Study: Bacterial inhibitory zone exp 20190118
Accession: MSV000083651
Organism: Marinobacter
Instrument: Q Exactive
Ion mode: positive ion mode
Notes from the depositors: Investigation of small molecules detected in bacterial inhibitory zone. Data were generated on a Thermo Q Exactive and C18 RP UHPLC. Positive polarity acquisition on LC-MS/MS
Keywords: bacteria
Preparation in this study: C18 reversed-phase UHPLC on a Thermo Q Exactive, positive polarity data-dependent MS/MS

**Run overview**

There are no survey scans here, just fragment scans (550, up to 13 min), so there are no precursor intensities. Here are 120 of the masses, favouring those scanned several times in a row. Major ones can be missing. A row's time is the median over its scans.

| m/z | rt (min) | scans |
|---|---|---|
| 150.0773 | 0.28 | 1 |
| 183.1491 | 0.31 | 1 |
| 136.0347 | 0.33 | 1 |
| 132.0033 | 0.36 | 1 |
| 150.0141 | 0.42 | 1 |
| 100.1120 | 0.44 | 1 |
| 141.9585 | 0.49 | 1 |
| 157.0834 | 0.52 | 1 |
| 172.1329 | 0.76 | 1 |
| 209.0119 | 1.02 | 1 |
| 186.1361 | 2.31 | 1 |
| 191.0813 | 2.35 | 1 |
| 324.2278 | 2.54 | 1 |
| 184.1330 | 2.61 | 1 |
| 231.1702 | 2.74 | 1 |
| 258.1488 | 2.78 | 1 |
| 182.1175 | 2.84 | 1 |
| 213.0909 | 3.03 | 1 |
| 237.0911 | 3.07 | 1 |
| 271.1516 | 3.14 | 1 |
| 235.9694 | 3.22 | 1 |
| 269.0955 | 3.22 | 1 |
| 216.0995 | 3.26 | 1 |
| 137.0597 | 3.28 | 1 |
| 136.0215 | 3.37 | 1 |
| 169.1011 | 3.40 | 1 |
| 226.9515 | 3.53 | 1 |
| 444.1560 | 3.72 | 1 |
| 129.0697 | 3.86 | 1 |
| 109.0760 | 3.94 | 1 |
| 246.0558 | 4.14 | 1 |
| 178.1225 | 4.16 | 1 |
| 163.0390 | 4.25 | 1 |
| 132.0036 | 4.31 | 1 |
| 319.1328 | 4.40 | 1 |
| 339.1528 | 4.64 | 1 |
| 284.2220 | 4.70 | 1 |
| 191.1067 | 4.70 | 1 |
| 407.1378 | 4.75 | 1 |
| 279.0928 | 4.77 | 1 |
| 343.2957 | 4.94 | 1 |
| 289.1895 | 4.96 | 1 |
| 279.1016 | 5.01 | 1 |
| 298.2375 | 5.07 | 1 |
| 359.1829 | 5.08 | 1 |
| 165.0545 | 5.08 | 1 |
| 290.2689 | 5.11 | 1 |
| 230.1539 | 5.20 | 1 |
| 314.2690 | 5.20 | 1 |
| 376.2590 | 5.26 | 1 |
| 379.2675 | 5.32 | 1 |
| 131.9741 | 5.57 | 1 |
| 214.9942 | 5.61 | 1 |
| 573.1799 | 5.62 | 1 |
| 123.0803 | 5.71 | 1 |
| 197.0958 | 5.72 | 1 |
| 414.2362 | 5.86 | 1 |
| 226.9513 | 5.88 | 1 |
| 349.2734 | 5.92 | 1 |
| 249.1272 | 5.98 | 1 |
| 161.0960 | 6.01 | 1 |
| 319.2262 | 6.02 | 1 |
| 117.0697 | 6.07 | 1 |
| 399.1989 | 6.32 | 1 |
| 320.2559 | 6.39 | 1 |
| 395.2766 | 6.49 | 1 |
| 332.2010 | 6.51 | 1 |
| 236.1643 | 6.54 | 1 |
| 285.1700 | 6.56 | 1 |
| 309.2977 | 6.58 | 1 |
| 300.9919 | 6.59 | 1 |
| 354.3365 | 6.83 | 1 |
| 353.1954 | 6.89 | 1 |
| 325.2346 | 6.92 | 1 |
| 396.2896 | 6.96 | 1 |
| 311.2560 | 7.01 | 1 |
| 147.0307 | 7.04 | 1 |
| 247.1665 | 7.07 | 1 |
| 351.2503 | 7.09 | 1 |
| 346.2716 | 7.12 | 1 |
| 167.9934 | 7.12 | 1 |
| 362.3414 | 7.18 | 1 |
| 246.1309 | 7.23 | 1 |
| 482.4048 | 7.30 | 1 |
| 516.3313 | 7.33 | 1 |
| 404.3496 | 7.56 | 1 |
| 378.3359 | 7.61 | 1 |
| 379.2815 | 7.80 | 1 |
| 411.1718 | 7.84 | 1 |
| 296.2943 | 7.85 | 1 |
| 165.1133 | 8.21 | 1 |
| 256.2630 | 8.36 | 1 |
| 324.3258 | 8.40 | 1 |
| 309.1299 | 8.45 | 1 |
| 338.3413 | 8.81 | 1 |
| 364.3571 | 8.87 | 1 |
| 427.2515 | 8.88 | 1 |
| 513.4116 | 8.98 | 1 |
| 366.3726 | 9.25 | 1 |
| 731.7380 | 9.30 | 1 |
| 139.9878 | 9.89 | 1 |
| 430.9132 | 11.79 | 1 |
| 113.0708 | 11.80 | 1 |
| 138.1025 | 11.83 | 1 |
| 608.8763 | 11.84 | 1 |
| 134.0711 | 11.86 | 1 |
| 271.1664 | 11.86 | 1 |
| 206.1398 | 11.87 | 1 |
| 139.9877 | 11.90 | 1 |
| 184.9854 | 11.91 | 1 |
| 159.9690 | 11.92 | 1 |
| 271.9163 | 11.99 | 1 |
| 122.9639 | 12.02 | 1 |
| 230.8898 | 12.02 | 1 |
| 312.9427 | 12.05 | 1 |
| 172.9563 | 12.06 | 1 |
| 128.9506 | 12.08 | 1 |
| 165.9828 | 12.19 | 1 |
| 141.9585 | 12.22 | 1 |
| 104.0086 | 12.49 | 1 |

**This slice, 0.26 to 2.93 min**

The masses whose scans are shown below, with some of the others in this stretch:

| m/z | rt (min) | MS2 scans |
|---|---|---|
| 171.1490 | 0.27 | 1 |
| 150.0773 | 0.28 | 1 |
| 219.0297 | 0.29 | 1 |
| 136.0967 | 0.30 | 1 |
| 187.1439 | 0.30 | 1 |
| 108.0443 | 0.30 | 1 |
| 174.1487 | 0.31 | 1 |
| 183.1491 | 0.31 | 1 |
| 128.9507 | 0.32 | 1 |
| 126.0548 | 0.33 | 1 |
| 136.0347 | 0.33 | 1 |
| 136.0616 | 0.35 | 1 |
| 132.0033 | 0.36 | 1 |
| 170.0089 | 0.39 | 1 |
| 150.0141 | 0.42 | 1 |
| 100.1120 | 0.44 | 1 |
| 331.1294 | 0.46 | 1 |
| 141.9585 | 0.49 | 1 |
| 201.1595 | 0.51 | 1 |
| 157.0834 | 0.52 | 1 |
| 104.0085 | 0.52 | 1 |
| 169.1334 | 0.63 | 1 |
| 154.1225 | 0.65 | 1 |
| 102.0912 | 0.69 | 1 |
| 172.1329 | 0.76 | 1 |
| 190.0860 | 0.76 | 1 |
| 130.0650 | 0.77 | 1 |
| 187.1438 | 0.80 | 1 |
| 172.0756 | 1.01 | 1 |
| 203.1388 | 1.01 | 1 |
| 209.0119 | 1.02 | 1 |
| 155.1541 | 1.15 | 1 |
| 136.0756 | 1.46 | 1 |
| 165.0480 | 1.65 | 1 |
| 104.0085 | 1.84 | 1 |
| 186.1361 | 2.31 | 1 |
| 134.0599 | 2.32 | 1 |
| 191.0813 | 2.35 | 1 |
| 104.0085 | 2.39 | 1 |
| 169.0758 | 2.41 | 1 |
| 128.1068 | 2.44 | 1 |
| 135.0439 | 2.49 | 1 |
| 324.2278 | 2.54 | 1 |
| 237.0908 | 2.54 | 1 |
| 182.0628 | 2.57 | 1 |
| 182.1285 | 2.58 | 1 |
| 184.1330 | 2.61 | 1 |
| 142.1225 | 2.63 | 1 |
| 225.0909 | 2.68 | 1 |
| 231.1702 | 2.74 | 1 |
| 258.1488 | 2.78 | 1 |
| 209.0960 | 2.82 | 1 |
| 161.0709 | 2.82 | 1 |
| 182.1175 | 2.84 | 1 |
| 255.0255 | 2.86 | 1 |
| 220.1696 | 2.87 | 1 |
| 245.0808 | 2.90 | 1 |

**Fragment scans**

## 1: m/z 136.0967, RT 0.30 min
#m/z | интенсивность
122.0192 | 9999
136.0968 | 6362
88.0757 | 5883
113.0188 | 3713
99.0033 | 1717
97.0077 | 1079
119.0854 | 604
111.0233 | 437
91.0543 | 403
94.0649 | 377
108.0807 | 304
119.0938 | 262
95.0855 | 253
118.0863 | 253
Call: Fragments with one fitting formula: 88.0757 C4H10NO+. No formula scored well. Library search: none.

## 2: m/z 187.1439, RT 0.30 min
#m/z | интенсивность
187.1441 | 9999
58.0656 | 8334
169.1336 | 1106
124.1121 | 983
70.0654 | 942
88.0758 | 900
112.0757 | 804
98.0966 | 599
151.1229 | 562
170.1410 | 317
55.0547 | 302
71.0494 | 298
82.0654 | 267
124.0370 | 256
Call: The ion is C9H19N2O2+.
Peaks: 187.1441 precursor; 169.1336 C9H17N2O+ loss of H2O; 151.1229 C9H15N2+ loss of 2 H2O; 124.1121 C8H14N+ loss of CH5NO2; 112.0757 C6H10NO+ loss of C3H9NO; 98.0966 C6H12N+ loss of C3H7NO2; 88.0758 C4H10NO+ loss of C5H9NO; 70.0654 C4H8N+; 58.0656 C3H8N+

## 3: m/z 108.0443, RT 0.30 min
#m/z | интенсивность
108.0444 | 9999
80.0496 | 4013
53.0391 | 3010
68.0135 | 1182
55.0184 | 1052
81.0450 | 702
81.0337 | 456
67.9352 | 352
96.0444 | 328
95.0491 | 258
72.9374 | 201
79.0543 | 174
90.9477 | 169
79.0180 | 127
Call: The ion is C6H6NO+.
Peaks: 108.0444 precursor; 81.0337 C5H5O+ loss of HCN; 80.0496 C5H6N+ loss of CO; 68.0135 C3H2NO+ loss of C3H4; 55.0184 C3H3O+ loss of C3H3N; 53.0391 C4H5+ loss of C2HNO

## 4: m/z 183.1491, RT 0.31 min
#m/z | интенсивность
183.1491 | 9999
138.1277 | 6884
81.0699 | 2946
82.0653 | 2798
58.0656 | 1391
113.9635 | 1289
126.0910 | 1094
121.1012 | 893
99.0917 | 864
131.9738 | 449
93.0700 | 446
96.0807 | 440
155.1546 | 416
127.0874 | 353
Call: The ion is C10H19N2O+.
Peaks: 183.1491 precursor; 155.1546 C9H19N2+ loss of CO; 138.1277 C9H16N+ loss of CH3NO; 127.0874 C6H11N2O+ loss of C4H8; 126.0910 C7H12NO+ loss of C3H7N; 121.1012 C9H13+ loss of CH6N2O; 99.0917 C5H11N2+ loss of C5H8O; 96.0807 C6H10N+ loss of C4H9NO; 93.0700 C7H9+ loss of C3H10N2O; 82.0653 C5H8N+; 81.0699 C6H9+; 58.0656 C3H8N+

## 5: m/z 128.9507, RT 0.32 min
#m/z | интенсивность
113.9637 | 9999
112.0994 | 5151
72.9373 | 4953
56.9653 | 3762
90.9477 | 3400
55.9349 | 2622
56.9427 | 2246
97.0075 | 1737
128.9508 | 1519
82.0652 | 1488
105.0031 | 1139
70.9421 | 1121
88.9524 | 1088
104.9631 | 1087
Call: Likely inorganic or metal-containing ion.

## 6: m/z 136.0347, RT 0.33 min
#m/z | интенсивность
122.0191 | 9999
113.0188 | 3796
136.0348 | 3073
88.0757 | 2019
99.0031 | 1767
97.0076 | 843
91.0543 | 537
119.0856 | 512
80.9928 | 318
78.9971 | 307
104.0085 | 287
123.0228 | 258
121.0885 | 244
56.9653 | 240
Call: Fragments with one fitting formula: 91.0543 C7H7+. No formula scored well. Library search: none.

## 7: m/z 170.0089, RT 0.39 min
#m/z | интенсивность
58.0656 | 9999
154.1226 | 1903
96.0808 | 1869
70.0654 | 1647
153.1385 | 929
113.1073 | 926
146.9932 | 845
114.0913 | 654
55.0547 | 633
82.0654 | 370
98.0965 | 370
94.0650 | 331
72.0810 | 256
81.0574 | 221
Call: Candidate ion formulas, none certain: C7H8NS2+ 0.32. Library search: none.

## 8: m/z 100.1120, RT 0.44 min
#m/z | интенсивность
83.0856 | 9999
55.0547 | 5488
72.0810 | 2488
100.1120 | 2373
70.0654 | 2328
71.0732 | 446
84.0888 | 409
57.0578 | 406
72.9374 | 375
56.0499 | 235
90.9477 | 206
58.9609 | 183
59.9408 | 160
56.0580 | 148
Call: Likely formula C6H13N ([M+H]+, ion C6H14N+). Likely class: Organonitrogen compounds.
Possible structures for C6H13N [M+H]+ (probability): Cyclohexylamine, NC1CCCCC1 (0.12); 2,2,3,3-tetramethylaziridine, CC1(C)NC1(C)C (0.04); not listed (0.84)
Peaks: 100.1120 precursor; 83.0856 C6H11+ loss of NH3; 72.0810 C4H10N+ loss of C2H4; 70.0654 C4H8N+ loss of C2H6; 55.0547 C4H7+ loss of C2H7N

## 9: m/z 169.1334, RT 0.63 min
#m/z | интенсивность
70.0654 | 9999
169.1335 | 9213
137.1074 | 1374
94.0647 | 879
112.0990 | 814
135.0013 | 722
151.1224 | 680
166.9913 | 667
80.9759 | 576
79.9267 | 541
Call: The ion is C9H17N2O+.
Peaks: 169.1335 precursor; 151.1224 C9H15N2+ loss of H2O; 137.1074 C8H13N2+ loss of CH4O; 94.0647 C6H8N+ loss of C3H9NO; 70.0654 C4H8N+ loss of C5H9NO

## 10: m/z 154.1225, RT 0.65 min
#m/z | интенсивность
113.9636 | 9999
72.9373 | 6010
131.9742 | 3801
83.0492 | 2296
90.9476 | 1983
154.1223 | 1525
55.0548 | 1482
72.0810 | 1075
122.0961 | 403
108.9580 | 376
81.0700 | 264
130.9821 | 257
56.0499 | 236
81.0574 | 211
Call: The ion is C9H16NO+. Some main peaks are unassigned, so the spectrum may be mixed.

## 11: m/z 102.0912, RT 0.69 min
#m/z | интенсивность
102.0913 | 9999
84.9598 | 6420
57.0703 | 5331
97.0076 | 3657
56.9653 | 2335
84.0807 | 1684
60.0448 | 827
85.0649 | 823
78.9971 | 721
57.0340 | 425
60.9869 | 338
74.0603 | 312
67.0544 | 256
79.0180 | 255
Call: The ion is C5H12NO+.

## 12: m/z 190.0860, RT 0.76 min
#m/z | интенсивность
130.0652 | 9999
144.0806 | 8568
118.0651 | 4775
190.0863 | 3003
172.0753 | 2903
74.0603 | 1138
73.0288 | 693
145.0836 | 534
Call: Likely formula C11H11NO2 ([M+H]+, ion C11H12NO2+). Likely class: Indoles and derivatives.
Possible structures for C11H11NO2 [M+H]+ (probability): 2-hydroxy-3-(1H-indol-3-yl)propanal, O=CC(O)Cc1c[nH]c2ccccc12 (0.25); 2-hydroxy-3-(1H-indol-2-yl)propanal, O=CC(O)Cc1cc2ccccc2[nH]1 (0.05); not listed (0.70)
Peaks: 190.0863 precursor; 172.0753 C11H10NO+ loss of H2O; 144.0806 C10H10N+ loss of CH2O2; 130.0652 C9H8N+ loss of C2H4O2; 118.0651 C8H8N+ loss of C3H4O2; 74.0603 C3H8NO+; 73.0288 C3H5O2+

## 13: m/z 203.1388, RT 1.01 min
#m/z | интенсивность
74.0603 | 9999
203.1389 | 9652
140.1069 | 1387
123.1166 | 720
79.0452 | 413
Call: Likely formula C9H18N2O3 ([M+H]+, ion C9H19N2O3+).
Peaks: 203.1389 precursor; 140.1069 C8H14NO+ loss of CH5NO2; 74.0603 C3H8NO+

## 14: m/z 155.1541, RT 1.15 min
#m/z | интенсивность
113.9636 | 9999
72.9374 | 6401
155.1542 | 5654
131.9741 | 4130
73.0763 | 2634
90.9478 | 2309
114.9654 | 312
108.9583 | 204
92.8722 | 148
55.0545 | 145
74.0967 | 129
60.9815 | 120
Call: Tentative composition C9H19N2+. This spectrum alone may not be enough to confirm it. Some main peaks are unassigned, so the spectrum may be mixed.

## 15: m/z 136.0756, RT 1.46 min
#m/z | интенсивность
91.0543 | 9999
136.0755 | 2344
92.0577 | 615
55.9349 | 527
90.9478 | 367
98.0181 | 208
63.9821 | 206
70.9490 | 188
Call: The ion is C8H10NO+. Likely class: Benzene and substituted derivatives.
Peaks: 136.0755 precursor; 91.0543 C7H7+ loss of CH3NO

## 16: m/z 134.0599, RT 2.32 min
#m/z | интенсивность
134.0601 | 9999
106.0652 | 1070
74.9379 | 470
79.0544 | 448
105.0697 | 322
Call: Likely formula C8H7NO ([M+H]+, ion C8H8NO+).
Possible structures (probability): 2-Oxindole, O=C1Cc2ccccc2N1 as [M+H]+ (0.48); 1-methylfuro[3,4-c]pyridine, Cc1occ2cnccc12 as [M+H]+ (0.08); 2-Amino-3-methylbenzoic acid, Cc1cccc(C(=O)O)c1N as [M+H-H2O]+ (0.07); not listed (0.37)
Peaks: 134.0601 precursor; 106.0652 C7H8N+ loss of CO; 79.0544 C6H7+ loss of C2HNO

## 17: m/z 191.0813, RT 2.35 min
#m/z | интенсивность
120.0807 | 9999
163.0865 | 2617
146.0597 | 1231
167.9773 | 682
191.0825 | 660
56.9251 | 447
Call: Likely formula C10H10N2O2 ([M+H]+, ion C10H11N2O2+).
Possible structures for C10H10N2O2 [M+H]+ (probability): 5-benzylhydantoin, O=C1NC(=O)C(Cc2ccccc2)N1 (0.28); not listed (0.72)
Peaks: 191.0825 precursor; 163.0865 C9H11N2O+ loss of CO; 146.0597 C9H8NO+ loss of CH3NO; 120.0807 C8H10N+ loss of C2HNO2

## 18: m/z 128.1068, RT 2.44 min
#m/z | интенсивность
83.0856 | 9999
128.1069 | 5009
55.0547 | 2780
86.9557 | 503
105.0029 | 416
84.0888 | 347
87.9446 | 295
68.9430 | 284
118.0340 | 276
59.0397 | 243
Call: The ion is C7H14NO+.
Peaks: 128.1069 precursor; 83.0856 C6H11+ loss of CH3NO; 55.0547 C4H7+ loss of C3H7NO

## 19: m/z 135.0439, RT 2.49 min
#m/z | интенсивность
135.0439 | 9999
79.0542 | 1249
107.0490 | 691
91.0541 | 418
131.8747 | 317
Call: Likely formula C8H6O2 ([M+H]+, ion C8H7O2+).
Possible structures for C8H6O2 [M+H]+ (probability): Phthalaldehyde, O=Cc1ccccc1C=O (0.17); 7aH-2-benzofuran-1-one, O=C1OC=C2C=CC=CC12 (0.03); 7H-1-benzofuran-4-one, O=C1C=CCc2occc21 (0.03); not listed (0.77)
Peaks: 135.0439 precursor; 107.0490 C7H7O+ loss of CO; 91.0541 C7H7+ loss of CO2; 79.0542 C6H7+ loss of C2O2

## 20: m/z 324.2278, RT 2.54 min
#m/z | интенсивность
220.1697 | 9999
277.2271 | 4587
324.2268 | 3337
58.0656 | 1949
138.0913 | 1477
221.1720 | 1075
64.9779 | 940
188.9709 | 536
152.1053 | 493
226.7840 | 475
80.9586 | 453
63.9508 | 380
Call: Tentative composition C17H30N3O3+.
Peaks: 324.2268 precursor; 220.1697 C14H22NO+; 138.0913 C8H12NO+; 58.0656 C3H8N+

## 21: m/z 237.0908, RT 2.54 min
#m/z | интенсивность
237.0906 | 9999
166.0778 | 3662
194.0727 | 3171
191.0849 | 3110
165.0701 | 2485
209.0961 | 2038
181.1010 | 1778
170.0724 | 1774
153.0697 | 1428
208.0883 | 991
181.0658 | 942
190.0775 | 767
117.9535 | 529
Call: The ion is C16H13O2+.
Peaks: 237.0906 precursor; 209.0961 C15H13O+ loss of CO; 208.0883 C15H12O+•; 194.0727 C14H10O+•; 191.0849 C15H11+ loss of CH2O2; 190.0775 C15H10+•; 181.1010 C14H13+ loss of C2O2; 181.0658 C13H9O+ loss of C3H4O; 170.0724 C12H10O+•; 166.0778 C13H10+•; 165.0701 C13H9+ loss of C3H4O2; 153.0697 C12H9+ loss of C4H4O2

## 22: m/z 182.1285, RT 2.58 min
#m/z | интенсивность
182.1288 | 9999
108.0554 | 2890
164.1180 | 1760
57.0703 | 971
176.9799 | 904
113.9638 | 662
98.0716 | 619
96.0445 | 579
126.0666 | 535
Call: Likely formula C9H15N3O ([M+H]+, ion C9H16N3O+). Likely class: Organonitrogen compounds.
Possible structures for C9H15N3O [M+H]+ (probability): 2,2-dimethyl-N-(1-methylpyrazol-3-yl)propanamide, Cn1ccc(NC(=O)C(C)(C)C)n1 (0.39); not listed (0.61)
Peaks: 182.1288 precursor; 164.1180 C9H14N3+ loss of H2O; 126.0666 C5H8N3O+ loss of C4H8; 108.0554 C5H6N3+ loss of C4H10O; 98.0716 C4H8N3+ loss of C5H8O; 96.0445 C5H6NO+ loss of C4H10N2; 57.0703 C4H9+

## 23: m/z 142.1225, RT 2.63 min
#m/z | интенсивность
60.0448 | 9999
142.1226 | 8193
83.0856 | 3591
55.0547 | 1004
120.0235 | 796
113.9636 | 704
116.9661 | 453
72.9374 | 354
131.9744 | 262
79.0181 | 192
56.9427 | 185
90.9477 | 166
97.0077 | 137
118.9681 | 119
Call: Likely formula C8H15NO ([M+H]+, ion C8H16NO+).
Possible structures for C8H15NO [M+H]+ (probability): N-Cyclohexylacetamide, CC(=O)NC1CCCCC1 (0.47); not listed (0.53)
Peaks: 142.1226 precursor; 83.0856 C6H11+ loss of C2H5NO; 60.0448 C2H6NO+ loss of C6H10; 55.0547 C4H7+ loss of C4H9NO

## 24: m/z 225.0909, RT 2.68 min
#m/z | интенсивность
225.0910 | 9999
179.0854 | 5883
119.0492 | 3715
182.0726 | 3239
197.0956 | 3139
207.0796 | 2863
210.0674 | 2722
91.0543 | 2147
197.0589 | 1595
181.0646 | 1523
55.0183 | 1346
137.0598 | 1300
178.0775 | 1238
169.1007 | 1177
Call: The ion is C15H13O2+.
Peaks: 225.0910 precursor; 210.0674 C14H10O2+•; 207.0796 C15H11O+ loss of H2O; 197.0956 C14H13O+ loss of CO; 197.0589 C13H9O2+ loss of C2H4; 182.0726 C13H10O+•; 181.0646 C13H9O+ loss of C2H4O; 179.0854 C14H11+ loss of CH2O2; 178.0775 C14H10+•; 169.1007 C13H13+ loss of C2O2; 137.0598 C8H9O2+ loss of C7H4; 119.0492 C8H7O+; 91.0543 C7H7+; 55.0183 C3H3O+

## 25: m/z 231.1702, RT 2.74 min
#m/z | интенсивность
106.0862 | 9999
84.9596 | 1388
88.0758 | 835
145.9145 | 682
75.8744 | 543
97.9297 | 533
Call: Likely formula C11H22N2O3 ([M+H]+, ion C11H23N2O3+).
Possible structures for C11H22N2O3 [M+H]+ (probability): 1-cyclohexyl-3-(1,3-dihydroxy-2-methylpropan-2-yl)urea, CC(CO)(CO)NC(=O)NC1CCCCC1 (0.20); not listed (0.80)
Peaks: 106.0862 C4H12NO2+; 88.0758 C4H10NO+

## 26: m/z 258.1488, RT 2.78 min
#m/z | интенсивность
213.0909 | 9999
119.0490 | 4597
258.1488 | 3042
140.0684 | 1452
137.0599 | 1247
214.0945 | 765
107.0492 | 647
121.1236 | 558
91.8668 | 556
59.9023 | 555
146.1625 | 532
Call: The ion is C16H20NO2+. Likely class: Benzene and substituted derivatives.
Peaks: 258.1488 precursor; 213.0909 C14H13O2+ loss of C2H7N; 137.0599 C8H9O2+; 119.0490 C8H7O+; 107.0492 C7H7O+

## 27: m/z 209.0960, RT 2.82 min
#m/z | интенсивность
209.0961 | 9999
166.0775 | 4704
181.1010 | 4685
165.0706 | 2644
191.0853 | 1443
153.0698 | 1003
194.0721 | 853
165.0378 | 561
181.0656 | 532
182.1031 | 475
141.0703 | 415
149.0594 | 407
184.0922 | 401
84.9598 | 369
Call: The ion is C15H13O+.
Peaks: 209.0961 precursor; 194.0721 C14H10O+•; 191.0853 C15H11+ loss of H2O; 181.1010 C14H13+ loss of CO; 181.0656 C13H9O+ loss of C2H4; 166.0775 C13H10+•; 165.0706 C13H9+ loss of C2H4O; 153.0698 C12H9+ loss of C3H4O; 141.0703 C11H9+ loss of C4H4O

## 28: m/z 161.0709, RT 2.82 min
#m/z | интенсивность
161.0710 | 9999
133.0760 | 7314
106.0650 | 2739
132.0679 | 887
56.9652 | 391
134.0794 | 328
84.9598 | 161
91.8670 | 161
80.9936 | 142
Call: Likely formula C9H8N2O ([M+H]+, ion C9H9N2O+).
Possible structures for C9H8N2O [M+H]+ (probability): N-(1H-indol-3-yl)formamide, O=CNc1c[nH]c2ccccc12 (0.20); 4-(1,3-oxazol-5-yl)aniline, Nc1ccc(-c2cnco2)cc1 (0.04); not listed (0.76)
Peaks: 161.0710 precursor; 133.0760 C8H9N2+ loss of CO; 132.0679 C8H8N2+•; 106.0650 C7H8N+ loss of C2HNO

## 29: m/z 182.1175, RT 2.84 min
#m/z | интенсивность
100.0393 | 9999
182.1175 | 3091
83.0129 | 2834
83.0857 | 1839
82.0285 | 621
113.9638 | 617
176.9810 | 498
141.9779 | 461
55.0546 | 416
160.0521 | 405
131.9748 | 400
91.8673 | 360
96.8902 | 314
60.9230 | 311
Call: Likely formula C10H15NO2 ([M+H]+, ion C10H16NO2+).
Possible structures for C10H15NO2 [M+H]+ (probability): O=CC=CC(=O)NC1CCCCC1 (in silico) (0.14); not listed (0.86)
Peaks: 182.1175 precursor; 100.0393 C4H6NO2+ loss of C6H10; 83.0857 C6H11+ loss of C4H5NO2; 83.0129 C4H3O2+ loss of C6H13N; 82.0285 C4H4NO+; 55.0546 C4H7+

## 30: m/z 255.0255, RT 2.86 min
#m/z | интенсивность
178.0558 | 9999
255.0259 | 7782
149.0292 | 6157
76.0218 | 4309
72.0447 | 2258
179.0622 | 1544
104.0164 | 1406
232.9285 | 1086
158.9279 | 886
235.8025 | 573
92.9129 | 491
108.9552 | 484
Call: Tentative composition C10H11N2O2S2+.
Peaks: 255.0259 precursor; 178.0558 C9H10N2S+•; 149.0292 C8H7NS+•; 104.0164 C3H6NOS+; 76.0218 C2H6NS+; 72.0447 C3H6NO+

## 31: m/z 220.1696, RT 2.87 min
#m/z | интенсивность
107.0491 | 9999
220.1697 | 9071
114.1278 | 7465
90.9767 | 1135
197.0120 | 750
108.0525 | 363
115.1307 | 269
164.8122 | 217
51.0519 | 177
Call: Likely formula C14H21NO ([M+H]+, ion C14H22NO+).
Peaks: 220.1697 precursor; 114.1278 C7H16N+; 107.0491 C7H7O+

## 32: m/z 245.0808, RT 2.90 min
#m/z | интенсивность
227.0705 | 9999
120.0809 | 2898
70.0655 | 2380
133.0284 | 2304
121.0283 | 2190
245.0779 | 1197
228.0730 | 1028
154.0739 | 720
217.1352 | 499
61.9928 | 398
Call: Precursor loses H2O to 227.0705. Fragments with one fitting formula: 70.0655 C4H8N+. Commonly read as 70.0655 (proline immonium), though other structures fit. No formula scored well. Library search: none.

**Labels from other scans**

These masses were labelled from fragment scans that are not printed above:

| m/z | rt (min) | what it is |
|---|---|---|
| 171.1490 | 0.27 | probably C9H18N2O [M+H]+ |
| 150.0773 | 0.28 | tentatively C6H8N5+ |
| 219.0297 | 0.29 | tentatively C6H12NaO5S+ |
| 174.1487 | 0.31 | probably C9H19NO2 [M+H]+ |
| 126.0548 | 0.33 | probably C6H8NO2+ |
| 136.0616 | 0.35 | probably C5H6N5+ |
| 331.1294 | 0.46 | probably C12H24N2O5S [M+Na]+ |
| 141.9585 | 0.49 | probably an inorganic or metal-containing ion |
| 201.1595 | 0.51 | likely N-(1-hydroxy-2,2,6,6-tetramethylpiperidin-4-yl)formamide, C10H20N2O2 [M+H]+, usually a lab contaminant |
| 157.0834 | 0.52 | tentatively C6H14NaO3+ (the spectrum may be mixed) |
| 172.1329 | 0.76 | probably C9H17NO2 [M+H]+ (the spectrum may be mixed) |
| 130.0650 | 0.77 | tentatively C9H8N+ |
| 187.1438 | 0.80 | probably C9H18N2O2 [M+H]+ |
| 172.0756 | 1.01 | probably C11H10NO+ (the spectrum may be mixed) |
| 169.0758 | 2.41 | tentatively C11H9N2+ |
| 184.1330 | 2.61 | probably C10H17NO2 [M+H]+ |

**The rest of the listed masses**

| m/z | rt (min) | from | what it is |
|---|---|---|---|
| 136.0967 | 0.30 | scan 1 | not assigned |
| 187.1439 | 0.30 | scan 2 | C9H19N2O2+ |
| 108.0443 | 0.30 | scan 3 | C6H6NO+ |
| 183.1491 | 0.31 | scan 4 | C10H19N2O+ |
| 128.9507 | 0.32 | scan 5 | probably an inorganic or metal-containing ion |
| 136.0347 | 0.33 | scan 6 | not assigned |
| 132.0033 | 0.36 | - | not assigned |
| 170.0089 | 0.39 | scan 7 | not assigned |
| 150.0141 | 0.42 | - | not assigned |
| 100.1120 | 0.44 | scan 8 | probably C6H13N [M+H]+ |
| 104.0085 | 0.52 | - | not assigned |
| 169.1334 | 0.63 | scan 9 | C9H17N2O+ |
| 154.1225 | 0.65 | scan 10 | probably C9H16NO+ (the spectrum may be mixed) |
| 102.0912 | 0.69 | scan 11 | probably C5H12NO+ |
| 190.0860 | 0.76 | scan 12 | probably C11H11NO2 [M+H]+ |
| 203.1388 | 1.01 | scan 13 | probably C9H18N2O3 [M+H]+ |
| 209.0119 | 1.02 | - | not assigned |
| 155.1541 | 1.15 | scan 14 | tentatively C9H19N2+ (the spectrum may be mixed) |
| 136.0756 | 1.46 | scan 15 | C8H10NO+ |
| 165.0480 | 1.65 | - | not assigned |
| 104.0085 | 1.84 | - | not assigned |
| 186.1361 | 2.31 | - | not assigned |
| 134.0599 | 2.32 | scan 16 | probably C8H7NO [M+H]+ |
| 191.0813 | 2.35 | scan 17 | probably C10H10N2O2 [M+H]+ |
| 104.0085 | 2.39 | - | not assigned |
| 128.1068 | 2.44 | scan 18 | C7H14NO+ |
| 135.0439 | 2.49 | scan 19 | probably C8H6O2 [M+H]+ |
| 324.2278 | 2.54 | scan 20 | tentatively C17H30N3O3+ |
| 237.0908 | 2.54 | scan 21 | C16H13O2+ |
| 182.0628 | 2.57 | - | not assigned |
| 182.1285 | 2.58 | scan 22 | probably C9H15N3O [M+H]+ |
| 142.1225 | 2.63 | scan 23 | probably C8H15NO [M+H]+ |
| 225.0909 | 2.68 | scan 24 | C15H13O2+ |
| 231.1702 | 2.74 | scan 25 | probably C11H22N2O3 [M+H]+ |
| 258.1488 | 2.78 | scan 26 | C16H20NO2+ |
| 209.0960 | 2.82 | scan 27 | C15H13O+ |
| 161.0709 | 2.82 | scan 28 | probably C9H8N2O [M+H]+ |
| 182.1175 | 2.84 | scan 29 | probably C10H15NO2 [M+H]+ |
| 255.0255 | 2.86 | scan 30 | tentatively C10H11N2O2S2+ |
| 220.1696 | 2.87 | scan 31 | probably C14H21NO [M+H]+ |
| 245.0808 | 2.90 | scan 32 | not assigned |